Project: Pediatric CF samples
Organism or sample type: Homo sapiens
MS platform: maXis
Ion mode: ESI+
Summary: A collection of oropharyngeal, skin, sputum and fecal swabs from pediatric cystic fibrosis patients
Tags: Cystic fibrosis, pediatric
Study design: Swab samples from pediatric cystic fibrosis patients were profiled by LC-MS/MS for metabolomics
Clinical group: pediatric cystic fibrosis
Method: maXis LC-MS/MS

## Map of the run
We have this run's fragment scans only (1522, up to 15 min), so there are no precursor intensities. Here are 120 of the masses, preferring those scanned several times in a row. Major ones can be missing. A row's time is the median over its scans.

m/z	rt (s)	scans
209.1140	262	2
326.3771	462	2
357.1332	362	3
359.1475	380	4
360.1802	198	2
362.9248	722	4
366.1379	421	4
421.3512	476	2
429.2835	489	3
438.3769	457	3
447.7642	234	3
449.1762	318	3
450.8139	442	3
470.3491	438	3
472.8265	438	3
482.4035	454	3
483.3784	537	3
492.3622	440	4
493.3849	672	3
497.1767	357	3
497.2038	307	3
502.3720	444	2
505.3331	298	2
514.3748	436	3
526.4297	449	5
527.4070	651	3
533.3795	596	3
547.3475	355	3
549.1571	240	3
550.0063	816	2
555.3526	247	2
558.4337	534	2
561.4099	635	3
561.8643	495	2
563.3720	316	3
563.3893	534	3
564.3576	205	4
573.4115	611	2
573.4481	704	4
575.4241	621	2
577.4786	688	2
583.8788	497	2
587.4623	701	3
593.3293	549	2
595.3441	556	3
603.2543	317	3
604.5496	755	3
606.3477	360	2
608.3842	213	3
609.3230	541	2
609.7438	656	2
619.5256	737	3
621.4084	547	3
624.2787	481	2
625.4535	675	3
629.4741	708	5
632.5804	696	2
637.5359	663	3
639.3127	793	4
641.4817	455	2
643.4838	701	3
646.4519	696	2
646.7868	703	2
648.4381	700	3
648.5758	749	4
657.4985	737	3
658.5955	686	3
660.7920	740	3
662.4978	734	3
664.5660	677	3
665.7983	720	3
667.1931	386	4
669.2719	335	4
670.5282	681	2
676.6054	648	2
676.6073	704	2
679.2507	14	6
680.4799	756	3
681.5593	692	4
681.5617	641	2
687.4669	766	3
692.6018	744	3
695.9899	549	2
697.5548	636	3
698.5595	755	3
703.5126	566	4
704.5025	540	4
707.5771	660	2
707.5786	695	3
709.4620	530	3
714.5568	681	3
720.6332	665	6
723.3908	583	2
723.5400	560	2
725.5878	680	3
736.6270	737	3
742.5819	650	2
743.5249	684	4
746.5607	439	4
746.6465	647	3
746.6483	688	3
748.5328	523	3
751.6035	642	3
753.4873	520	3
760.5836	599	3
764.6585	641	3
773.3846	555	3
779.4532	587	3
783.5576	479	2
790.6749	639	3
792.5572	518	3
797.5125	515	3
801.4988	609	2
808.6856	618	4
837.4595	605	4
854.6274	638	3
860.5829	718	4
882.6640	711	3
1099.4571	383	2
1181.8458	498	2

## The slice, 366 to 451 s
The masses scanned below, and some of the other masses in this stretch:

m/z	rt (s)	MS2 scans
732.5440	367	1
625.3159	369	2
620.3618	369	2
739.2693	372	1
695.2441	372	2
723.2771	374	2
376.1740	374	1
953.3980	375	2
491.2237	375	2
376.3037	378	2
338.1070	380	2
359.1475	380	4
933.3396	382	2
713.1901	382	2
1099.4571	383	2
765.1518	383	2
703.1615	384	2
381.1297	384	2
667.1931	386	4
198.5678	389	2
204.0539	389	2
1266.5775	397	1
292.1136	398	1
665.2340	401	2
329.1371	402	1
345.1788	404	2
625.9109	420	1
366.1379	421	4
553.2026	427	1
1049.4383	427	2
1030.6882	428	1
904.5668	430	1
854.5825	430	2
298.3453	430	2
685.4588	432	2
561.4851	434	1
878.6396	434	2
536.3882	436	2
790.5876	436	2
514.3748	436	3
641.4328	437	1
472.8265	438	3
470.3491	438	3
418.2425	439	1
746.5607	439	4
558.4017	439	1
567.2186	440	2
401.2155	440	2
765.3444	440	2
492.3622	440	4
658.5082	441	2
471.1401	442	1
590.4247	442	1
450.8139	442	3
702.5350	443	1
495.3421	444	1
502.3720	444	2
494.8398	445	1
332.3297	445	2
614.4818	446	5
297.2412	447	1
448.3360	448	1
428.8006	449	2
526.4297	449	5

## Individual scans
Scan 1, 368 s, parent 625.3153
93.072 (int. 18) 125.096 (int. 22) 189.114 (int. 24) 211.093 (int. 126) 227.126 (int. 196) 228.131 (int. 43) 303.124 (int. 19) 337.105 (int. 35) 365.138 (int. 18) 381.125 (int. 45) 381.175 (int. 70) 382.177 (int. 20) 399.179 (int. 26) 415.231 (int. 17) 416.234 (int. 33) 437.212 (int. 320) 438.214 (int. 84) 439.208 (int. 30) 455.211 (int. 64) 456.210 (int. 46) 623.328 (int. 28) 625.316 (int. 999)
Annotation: Best ion formula, uncertain: C30H50NaO12+.
Assigned peaks:
125.096 C8H13O+
211.093 C9H16NaO4+
227.126 C10H20NaO4+
381.175 C16H29O10+
437.212 C21H34NaO8+ loss of C9H16O4
455.211 C19H35O12+ loss of C11H15Na
625.316 C30H50NaO12+ (precursor)

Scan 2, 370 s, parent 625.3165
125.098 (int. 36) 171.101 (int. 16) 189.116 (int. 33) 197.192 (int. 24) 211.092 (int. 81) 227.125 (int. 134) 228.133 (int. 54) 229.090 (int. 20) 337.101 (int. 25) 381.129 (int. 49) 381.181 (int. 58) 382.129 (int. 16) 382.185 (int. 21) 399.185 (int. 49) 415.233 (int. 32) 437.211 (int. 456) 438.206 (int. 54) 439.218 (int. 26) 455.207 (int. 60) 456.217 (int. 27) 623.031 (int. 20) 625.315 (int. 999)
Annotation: Composition C30H50NaO12+; not identified further. A better scan would help confirm this.

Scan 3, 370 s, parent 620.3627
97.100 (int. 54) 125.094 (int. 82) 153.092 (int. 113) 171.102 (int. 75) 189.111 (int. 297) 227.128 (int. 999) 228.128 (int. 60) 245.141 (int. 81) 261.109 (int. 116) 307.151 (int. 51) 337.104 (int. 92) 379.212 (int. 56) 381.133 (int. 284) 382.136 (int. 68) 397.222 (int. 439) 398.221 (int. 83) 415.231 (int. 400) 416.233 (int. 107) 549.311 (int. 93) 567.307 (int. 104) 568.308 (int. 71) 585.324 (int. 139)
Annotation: Best ion formula, uncertain: C30H54NO12+.
Assigned peaks:
97.100 C7H13+
189.111 C9H17O4+
227.128 C12H19O4+
397.222 C21H33O7+
415.231 C21H35O8+
568.308 C29H46NO10+
585.324 C30H49O11+ loss of H2O + NH3

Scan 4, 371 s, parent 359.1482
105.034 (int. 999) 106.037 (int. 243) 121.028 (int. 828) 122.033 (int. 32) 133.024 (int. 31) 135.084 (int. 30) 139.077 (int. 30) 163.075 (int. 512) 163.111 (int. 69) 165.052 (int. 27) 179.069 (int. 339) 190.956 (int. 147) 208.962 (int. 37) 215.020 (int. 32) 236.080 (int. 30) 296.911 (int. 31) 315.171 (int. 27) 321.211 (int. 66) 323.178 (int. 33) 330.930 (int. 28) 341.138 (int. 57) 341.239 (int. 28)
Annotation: Likely formula C20H22O6 ([M+H]+, ion C20H23O6+). A better scan would help confirm this.
Assigned peaks:
121.028 C7H5O2+
163.075 C10H11O2+ loss of C10H12O4
163.111 C11H15O+ loss of C9H8O5
179.069 C10H11O3+ loss of C10H12O3
341.138 C20H21O5+ loss of H2O

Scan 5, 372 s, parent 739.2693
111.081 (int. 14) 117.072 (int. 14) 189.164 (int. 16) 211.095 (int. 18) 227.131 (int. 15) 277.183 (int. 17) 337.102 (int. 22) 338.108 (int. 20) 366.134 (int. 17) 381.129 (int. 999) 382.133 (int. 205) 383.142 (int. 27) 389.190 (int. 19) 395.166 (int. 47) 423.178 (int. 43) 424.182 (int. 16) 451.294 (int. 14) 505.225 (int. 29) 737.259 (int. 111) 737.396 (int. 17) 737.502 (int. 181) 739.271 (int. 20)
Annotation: Composition C40H44NaO12+; not identified further.
Assigned peaks:
381.129 C20H22NaO6+
395.166 C18H28NaO8+
739.271 C40H44NaO12+ (precursor)

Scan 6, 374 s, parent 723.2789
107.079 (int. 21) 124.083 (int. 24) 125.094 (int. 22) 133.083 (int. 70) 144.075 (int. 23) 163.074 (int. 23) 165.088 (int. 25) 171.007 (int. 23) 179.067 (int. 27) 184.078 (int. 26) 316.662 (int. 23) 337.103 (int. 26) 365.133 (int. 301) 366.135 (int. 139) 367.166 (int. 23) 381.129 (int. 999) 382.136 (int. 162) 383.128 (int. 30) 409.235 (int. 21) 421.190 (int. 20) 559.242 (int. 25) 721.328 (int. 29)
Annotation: Best ion formula, uncertain: C40H44NaO11+. A better scan would help confirm this.
Assigned peaks:
365.133 C29H17+
381.129 C20H22NaO6+
382.136 C20H23NaO6+•

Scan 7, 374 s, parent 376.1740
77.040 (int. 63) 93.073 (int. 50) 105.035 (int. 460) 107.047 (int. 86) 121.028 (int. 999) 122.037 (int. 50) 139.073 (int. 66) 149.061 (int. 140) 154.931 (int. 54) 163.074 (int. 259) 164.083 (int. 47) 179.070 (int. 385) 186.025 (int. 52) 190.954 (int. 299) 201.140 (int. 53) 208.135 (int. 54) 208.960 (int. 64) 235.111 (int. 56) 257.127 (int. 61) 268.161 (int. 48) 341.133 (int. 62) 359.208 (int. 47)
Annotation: Composition C20H26NO6+; not identified further. Class: Benzene and substituted derivatives.
Assigned peaks:
121.028 C7H5O2+
163.074 C10H11O2+
179.070 C10H11O3+ loss of C10H15NO3
235.111 C17H15O+

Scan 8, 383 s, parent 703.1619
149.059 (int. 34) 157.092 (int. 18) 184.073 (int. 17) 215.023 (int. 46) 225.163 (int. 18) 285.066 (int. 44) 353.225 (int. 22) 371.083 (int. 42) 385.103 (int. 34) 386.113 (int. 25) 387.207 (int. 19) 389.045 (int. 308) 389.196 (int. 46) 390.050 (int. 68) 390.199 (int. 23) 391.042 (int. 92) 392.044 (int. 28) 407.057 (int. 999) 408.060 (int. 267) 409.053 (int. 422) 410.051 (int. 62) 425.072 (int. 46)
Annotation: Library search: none. Tentative formulas, best first: C28H32FN2O18+ 0.69; C28H35N2O17S+ 0.31. Assuming C28H32FN2O18+: fragment formulas: 410.051 C17H13FNO10+, 409.053 C13H14FN2O12+, 391.042 C13H12FN2O11+.

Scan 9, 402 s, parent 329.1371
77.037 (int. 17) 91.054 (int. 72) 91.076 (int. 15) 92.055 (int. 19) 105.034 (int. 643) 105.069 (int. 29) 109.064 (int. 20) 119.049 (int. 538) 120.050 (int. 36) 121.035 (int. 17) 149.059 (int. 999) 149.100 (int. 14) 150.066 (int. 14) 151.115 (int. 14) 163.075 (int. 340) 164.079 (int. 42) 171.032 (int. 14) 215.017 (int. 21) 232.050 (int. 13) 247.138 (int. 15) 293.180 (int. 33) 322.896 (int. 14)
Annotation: Composition C19H21O5+; not identified further. Class: Benzene and substituted derivatives.
Assigned peaks:
91.054 C7H7+
105.034 C7H5O+
119.049 C8H7O+
149.059 C9H9O2+ loss of C10H12O3
163.075 C10H11O2+ loss of C9H10O3

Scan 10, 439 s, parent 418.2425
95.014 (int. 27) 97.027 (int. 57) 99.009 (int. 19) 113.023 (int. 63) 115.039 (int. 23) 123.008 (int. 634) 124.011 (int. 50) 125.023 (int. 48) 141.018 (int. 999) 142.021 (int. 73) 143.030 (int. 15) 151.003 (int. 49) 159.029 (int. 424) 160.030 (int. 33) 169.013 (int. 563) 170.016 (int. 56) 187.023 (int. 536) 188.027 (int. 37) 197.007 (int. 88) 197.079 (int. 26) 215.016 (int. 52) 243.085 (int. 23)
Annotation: Likely formula C20H32O8 ([M+NH4]+, ion C20H36NO8+). Class: Carboxylic acids and derivatives.
Assigned peaks:
113.023 C5H5O3+
125.023 C6H5O3+
141.018 C6H5O4+
159.029 C6H7O5+
169.013 C7H5O5+
187.023 C7H7O6+
197.007 C8H5O6+

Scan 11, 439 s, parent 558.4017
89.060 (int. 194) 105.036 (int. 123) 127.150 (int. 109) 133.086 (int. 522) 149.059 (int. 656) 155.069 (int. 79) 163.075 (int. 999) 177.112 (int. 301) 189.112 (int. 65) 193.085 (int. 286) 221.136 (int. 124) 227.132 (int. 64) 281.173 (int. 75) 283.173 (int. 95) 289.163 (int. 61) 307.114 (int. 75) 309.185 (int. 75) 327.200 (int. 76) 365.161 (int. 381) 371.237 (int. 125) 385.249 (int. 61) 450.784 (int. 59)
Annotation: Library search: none. No formula scored well. Low-mass fragments fit 133.086 C6H13O3+, 89.060 C4H9O2+. Often a marker: 133.086 (polyethylene glycol unit), 89.060 (polyethylene glycol unit); isomers are possible.

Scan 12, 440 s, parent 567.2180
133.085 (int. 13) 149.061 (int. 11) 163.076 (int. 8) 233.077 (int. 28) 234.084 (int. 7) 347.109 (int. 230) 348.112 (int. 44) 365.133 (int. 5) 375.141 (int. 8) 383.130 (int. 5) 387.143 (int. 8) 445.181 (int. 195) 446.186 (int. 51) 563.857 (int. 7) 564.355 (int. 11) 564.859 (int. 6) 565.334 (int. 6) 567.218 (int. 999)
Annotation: Likely formula C29H36O10 ([M+Na]+, ion C29H36NaO10+).
Assigned peaks:
133.085 C6H13O3+
233.077 C11H14NaO4+
347.109 C16H20NaO7+
445.181 C22H30NaO8+ loss of C7H6O2
567.218 C29H36NaO10+ (precursor)

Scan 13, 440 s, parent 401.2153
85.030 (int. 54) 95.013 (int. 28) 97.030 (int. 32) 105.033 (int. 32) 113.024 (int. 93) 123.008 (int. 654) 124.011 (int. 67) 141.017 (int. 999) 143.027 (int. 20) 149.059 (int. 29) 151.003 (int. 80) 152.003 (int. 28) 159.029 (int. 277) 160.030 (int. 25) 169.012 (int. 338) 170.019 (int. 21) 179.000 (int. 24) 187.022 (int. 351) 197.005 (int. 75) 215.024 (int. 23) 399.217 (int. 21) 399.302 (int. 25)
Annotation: Appears at about the same time as scan 10, and together they fit one molecule, C20H32O8, as [M+NH4]+ there and [M+H]+ here. The ion is then C20H33O8+.
Assigned peaks:
113.024 C5H5O3+
141.017 C6H5O4+
159.029 C6H7O5+
169.012 C7H5O5+

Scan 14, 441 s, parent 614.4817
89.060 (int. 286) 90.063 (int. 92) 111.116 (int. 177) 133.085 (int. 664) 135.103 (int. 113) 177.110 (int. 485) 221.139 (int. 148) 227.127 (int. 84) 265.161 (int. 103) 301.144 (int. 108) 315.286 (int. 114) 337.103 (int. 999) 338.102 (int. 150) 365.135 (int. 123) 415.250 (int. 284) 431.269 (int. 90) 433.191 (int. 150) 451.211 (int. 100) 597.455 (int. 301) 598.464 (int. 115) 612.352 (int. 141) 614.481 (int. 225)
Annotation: Likely formula C31H64O10 ([M+NH4]+, ion C31H68NO10+).

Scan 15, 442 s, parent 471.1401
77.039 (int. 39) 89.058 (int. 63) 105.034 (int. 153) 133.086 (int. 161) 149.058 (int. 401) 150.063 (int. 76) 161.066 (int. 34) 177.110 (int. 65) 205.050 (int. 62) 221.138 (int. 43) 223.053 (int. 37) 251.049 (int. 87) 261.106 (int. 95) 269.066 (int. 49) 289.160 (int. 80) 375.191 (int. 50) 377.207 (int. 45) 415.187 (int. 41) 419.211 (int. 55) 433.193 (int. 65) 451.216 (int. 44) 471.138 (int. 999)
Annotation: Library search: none. No formula scored well. Low-mass fragments fit 133.086 C6H13O3+. Often a marker: 133.086 (polyethylene glycol unit); isomers are possible.

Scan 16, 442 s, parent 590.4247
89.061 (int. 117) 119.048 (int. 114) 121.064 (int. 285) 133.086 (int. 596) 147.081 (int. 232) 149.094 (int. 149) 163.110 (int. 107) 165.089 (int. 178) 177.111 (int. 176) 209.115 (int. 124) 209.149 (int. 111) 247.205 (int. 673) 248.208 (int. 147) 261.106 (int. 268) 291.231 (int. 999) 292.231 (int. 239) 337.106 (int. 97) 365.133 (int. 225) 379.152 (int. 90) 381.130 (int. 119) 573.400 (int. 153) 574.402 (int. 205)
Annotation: [M+NH4]+ of C31H56O9; best candidate, uncertain: CCCCCCCCCc1ccc(OCCOCCOCCOCCOCCOCCOCCOCCO)cc1. A better scan would help confirm this.
Assigned peaks:
119.048 C8H7O+
121.064 C8H9O+
147.081 C10H11O+
247.205 C17H27O+
291.231 C19H31O2+
573.400 C31H57O9+ loss of NH3
Possible structures for C31H56O9 [M+NH4]+ (probability):
CCCCCCCCCc1ccc(OCCOCCOCCOCCOCCOCCOCCOCCO)cc1: 66%
something else: 34%

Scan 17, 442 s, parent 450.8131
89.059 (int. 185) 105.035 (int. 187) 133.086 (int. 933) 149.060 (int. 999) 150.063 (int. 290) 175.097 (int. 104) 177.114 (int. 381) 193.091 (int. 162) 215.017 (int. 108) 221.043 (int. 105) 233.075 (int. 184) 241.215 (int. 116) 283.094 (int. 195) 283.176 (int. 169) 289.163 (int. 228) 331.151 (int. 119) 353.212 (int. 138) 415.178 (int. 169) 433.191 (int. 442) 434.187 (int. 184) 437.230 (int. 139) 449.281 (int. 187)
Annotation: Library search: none. No formula scored well. Low-mass fragments fit 133.086 C6H13O3+, 89.059 C4H9O2+. Often a marker: 133.086 (polyethylene glycol unit), 89.059 (polyethylene glycol unit); isomers are possible.

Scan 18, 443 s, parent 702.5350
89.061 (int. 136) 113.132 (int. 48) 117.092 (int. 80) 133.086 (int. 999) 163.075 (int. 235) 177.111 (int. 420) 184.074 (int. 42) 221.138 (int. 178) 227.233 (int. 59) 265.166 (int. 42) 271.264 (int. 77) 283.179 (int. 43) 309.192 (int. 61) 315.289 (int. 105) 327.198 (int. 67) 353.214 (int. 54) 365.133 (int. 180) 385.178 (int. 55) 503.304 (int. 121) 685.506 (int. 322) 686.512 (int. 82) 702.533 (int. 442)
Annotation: Likely formula C35H72O12 ([M+NH4]+, ion C35H76NO12+).
Assigned peaks:
113.132 C8H17+
133.086 C6H13O3+
163.075 C10H11O2+
177.111 C8H17O4+
221.138 C10H21O5+
271.264 C17H35O2+
315.289 C19H39O3+
503.304 C22H47O12+ loss of C13H29N
685.506 C35H73O12+ loss of NH3
702.533 C35H76NO12+ (precursor)
Possible structures for C35H72O12 [M+NH4]+ (probability):
CCCCCCCCCCCCCOCCOCCOCCOCCOCCOCCOCCOCCOCCOCCOCCO: 32%
CC(C)CCCCCCCCCCOCCOCCOCCOCCOCCOCCOCCOCCOCCOCCOCCO: 4%
something else: 64%

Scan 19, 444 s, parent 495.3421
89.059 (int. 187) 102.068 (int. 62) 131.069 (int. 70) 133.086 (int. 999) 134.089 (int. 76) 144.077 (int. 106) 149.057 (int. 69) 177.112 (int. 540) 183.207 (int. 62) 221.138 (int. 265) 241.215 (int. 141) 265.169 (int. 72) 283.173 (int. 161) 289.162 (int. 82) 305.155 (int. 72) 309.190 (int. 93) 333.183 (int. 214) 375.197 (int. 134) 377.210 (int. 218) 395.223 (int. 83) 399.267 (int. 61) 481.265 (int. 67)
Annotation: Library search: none. No formula scored well. Low-mass fragments fit 133.086 C6H13O3+, 89.059 C4H9O2+. Often a marker: 133.086 (polyethylene glycol unit), 89.059 (polyethylene glycol unit); isomers are possible.

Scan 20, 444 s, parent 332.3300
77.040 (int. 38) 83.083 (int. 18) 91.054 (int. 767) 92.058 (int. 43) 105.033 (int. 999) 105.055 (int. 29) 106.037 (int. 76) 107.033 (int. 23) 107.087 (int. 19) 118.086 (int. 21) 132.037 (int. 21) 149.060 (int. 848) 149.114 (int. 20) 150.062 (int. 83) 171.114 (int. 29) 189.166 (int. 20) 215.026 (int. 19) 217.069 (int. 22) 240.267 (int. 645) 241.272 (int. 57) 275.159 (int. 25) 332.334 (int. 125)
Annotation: Best ion formula, uncertain: C23H42N+. A better scan would help confirm this. Much of the strong signal is not assigned to this ion.

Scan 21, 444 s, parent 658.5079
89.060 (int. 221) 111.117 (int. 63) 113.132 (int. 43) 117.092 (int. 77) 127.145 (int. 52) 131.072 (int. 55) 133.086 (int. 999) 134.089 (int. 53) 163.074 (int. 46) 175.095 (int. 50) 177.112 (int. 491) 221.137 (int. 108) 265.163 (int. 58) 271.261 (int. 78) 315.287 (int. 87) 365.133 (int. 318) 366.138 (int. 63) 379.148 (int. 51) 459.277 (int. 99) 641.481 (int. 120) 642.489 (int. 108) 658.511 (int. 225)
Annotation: Likely formula C33H68O11 ([M+NH4]+, ion C33H72NO11+). Class: Organooxygen compounds.
Assigned peaks:
89.060 C4H9O2+
111.117 C8H15+
113.132 C8H17+
133.086 C6H13O3+
163.074 C10H11O2+
177.112 C8H17O4+
221.137 C10H21O5+
265.163 C12H25O6+
271.261 C17H35O2+
315.287 C19H39O3+
459.277 C20H43O11+ loss of C13H29N
641.481 C33H69O11+ loss of NH3
658.511 C33H72NO11+ (precursor)
Possible structures for C33H68O11 [M+NH4]+ (probability):
C13-Alcohol-10-ethoxylate, CCCCCCCCCCCCCOCCOCCOCCOCCOCCOCCOCCOCCOCCOCCO: 18%
CC(C)CCCCCCCCCCOCCOCCOCCOCCOCCOCCOCCOCCOCCOCCO: 7%
something else: 75%

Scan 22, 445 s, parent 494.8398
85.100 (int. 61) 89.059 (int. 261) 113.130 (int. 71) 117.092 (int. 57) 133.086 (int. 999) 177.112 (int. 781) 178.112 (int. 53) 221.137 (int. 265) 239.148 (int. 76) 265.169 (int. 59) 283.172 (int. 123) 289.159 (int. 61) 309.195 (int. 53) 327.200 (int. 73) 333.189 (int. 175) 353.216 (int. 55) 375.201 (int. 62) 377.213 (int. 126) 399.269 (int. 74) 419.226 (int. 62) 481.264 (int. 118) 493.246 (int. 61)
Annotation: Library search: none. No formula scored well. Low-mass fragments fit 133.086 C6H13O3+, 89.059 C4H9O2+, 85.100 C6H13+. Often a marker: 133.086 (polyethylene glycol unit), 89.059 (polyethylene glycol unit); isomers are possible.

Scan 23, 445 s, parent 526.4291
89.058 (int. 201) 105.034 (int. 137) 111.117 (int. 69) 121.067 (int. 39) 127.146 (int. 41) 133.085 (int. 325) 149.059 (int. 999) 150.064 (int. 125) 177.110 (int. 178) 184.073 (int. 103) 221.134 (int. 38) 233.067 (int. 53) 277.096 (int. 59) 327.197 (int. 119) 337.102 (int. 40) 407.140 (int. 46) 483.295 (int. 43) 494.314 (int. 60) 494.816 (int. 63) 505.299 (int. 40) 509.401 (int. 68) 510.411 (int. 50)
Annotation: Best ion formula, uncertain: C27H60NO8+. A better scan would help confirm this.
Assigned peaks:
105.034 C7H5O+
111.117 C8H15+
149.059 C9H9O2+
509.401 C27H57O8+ loss of NH3
Possible structures for C27H56O8 [M+NH4]+ (probability):
CCCCCCCCCCCCCOCCOCCOCCOCCOCCOCCOCCO: 9%
CC(C)CCCCCCCCCCOCCOCCOCCOCCOCCOCCOCCO: 5%
something else: 86%

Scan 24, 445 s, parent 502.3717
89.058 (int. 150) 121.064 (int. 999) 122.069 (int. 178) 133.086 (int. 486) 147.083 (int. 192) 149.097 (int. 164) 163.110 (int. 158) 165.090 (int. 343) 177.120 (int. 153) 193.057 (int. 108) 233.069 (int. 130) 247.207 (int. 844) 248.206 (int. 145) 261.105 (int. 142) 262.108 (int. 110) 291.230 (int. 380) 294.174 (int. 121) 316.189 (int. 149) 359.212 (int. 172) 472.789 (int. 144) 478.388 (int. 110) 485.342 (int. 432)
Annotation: Composition C27H52NO7+; not identified further.

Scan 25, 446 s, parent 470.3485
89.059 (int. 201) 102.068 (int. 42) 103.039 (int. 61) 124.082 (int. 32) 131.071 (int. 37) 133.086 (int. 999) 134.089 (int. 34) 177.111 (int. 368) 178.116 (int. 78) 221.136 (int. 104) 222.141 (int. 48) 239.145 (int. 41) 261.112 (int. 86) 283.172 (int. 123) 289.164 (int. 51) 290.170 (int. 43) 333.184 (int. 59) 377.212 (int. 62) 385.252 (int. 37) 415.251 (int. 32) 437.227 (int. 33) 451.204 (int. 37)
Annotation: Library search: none. No formula scored well. Low-mass fragments fit 133.086 C6H13O3+, 103.039 C4H7O3+, 89.059 C4H9O2+. Often a marker: 133.086 (polyethylene glycol unit), 89.059 (polyethylene glycol unit); isomers are possible.

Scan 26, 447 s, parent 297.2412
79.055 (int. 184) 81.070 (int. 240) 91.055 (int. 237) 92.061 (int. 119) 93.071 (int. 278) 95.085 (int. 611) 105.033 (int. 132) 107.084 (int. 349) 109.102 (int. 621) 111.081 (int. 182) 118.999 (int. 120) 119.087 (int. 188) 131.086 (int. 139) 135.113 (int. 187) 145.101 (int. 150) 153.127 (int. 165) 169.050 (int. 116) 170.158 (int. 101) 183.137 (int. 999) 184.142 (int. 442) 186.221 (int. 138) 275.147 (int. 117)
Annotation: Composition C18H33O3+; not identified further.
Assigned peaks:
81.070 C6H9+
92.061 C7H8+•
95.085 C7H11+
105.033 C7H5O+
109.102 C8H13+ loss of C10H20O3
131.086 C10H11+
145.101 C11H13+
153.127 C10H17O+ loss of C8H16O2
183.137 C11H19O2+ loss of C7H14O

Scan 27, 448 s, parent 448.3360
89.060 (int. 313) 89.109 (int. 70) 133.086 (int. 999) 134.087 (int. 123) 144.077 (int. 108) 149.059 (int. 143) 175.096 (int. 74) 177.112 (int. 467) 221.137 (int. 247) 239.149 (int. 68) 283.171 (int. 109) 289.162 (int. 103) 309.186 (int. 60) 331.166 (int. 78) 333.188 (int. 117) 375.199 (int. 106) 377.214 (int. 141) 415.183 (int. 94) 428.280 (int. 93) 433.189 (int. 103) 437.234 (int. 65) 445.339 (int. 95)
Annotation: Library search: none. No formula scored well. Low-mass fragments fit 133.086 C6H13O3+, 89.060 C4H9O2+. Often a marker: 133.086 (polyethylene glycol unit), 89.060 (polyethylene glycol unit); isomers are possible.

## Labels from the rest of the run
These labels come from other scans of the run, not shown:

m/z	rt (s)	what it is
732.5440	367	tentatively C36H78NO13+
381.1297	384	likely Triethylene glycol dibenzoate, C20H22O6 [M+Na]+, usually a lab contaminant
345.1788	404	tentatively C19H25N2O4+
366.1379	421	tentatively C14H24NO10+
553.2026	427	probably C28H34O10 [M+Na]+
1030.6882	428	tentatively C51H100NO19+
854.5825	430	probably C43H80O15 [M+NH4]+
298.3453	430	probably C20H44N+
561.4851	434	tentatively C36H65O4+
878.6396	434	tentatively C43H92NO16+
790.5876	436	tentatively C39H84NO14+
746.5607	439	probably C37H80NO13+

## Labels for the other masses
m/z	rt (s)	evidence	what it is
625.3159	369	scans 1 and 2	tentatively C30H50NaO12+
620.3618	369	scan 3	tentatively C30H54NO12+
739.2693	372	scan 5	C40H44NaO12+
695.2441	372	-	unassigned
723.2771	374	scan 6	tentatively C40H44NaO11+
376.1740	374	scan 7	C20H26NO6+
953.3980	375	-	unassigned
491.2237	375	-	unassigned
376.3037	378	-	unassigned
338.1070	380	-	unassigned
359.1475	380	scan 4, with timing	probably [M+H]+ of the molecule that gives 381.1297 (likely Triethylene glycol dibenzoate), usually a lab contaminant
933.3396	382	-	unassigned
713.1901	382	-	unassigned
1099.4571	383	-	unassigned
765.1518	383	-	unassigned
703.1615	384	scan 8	unassigned
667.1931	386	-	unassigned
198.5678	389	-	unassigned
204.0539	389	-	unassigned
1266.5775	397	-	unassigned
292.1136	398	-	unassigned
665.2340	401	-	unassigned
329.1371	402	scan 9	C19H21O5+
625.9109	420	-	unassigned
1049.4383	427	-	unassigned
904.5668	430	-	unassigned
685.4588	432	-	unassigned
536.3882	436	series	likely a PEG-type polymer or detergent, in a series 44.026 Da apart in neutral mass
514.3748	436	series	likely a PEG-type polymer or detergent, in a series 44.026 Da apart in neutral mass
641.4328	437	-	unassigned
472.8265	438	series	likely a PEG-type polymer or detergent, in a series 44.026 Da apart in neutral mass
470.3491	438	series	likely a PEG-type polymer or detergent, in a series 44.026 Da apart in neutral mass
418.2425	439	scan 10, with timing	probably [M+NH4]+ of the molecule that gives 401.2155 (C20H32O8)
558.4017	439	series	likely a PEG-type polymer or detergent, in a series 44.026 Da apart in neutral mass
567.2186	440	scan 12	probably C29H36O10 [M+Na]+
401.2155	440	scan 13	probably C20H32O8 [M+H]+
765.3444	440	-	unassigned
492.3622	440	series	likely a PEG-type polymer or detergent, in a series 44.026 Da apart in neutral mass
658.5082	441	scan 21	probably C33H68O11 [M+NH4]+
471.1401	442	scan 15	unassigned
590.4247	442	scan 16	tentatively CCCCCCCCCc1ccc(OCCOCCOCCOCCOCCOCCOCCOCCO)cc1, C31H56O9 [M+NH4]+, usually a lab contaminant
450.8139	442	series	likely a PEG-type polymer or detergent, in a series 44.026 Da apart in neutral mass
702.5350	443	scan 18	probably C35H72O12 [M+NH4]+
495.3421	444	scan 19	unassigned
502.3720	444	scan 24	probably C27H52NO7+
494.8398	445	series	likely a PEG-type polymer or detergent, in a series 44.026 Da apart in neutral mass
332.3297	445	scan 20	tentatively C23H42N+ (the spectrum may be mixed)
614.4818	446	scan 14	probably C31H64O10 [M+NH4]+
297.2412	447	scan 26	C18H33O3+
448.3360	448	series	likely a PEG-type polymer or detergent, in a series 44.026 Da apart in neutral mass
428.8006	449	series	likely a PEG-type polymer or detergent, in a series 44.026 Da apart in neutral mass
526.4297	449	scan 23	tentatively C27H60NO8+

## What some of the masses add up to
- At 384 s, 2 masses probably come from one molecule, likely Triethylene glycol dibenzoate (C20H22O6), usually a lab contaminant: 381.1297 [M+Na]+ and 359.1475 [M+H]+.
- At 440 s, 2 masses probably come from one molecule, C20H32O8: 401.2155 [M+H]+ and 418.2425 [M+NH4]+.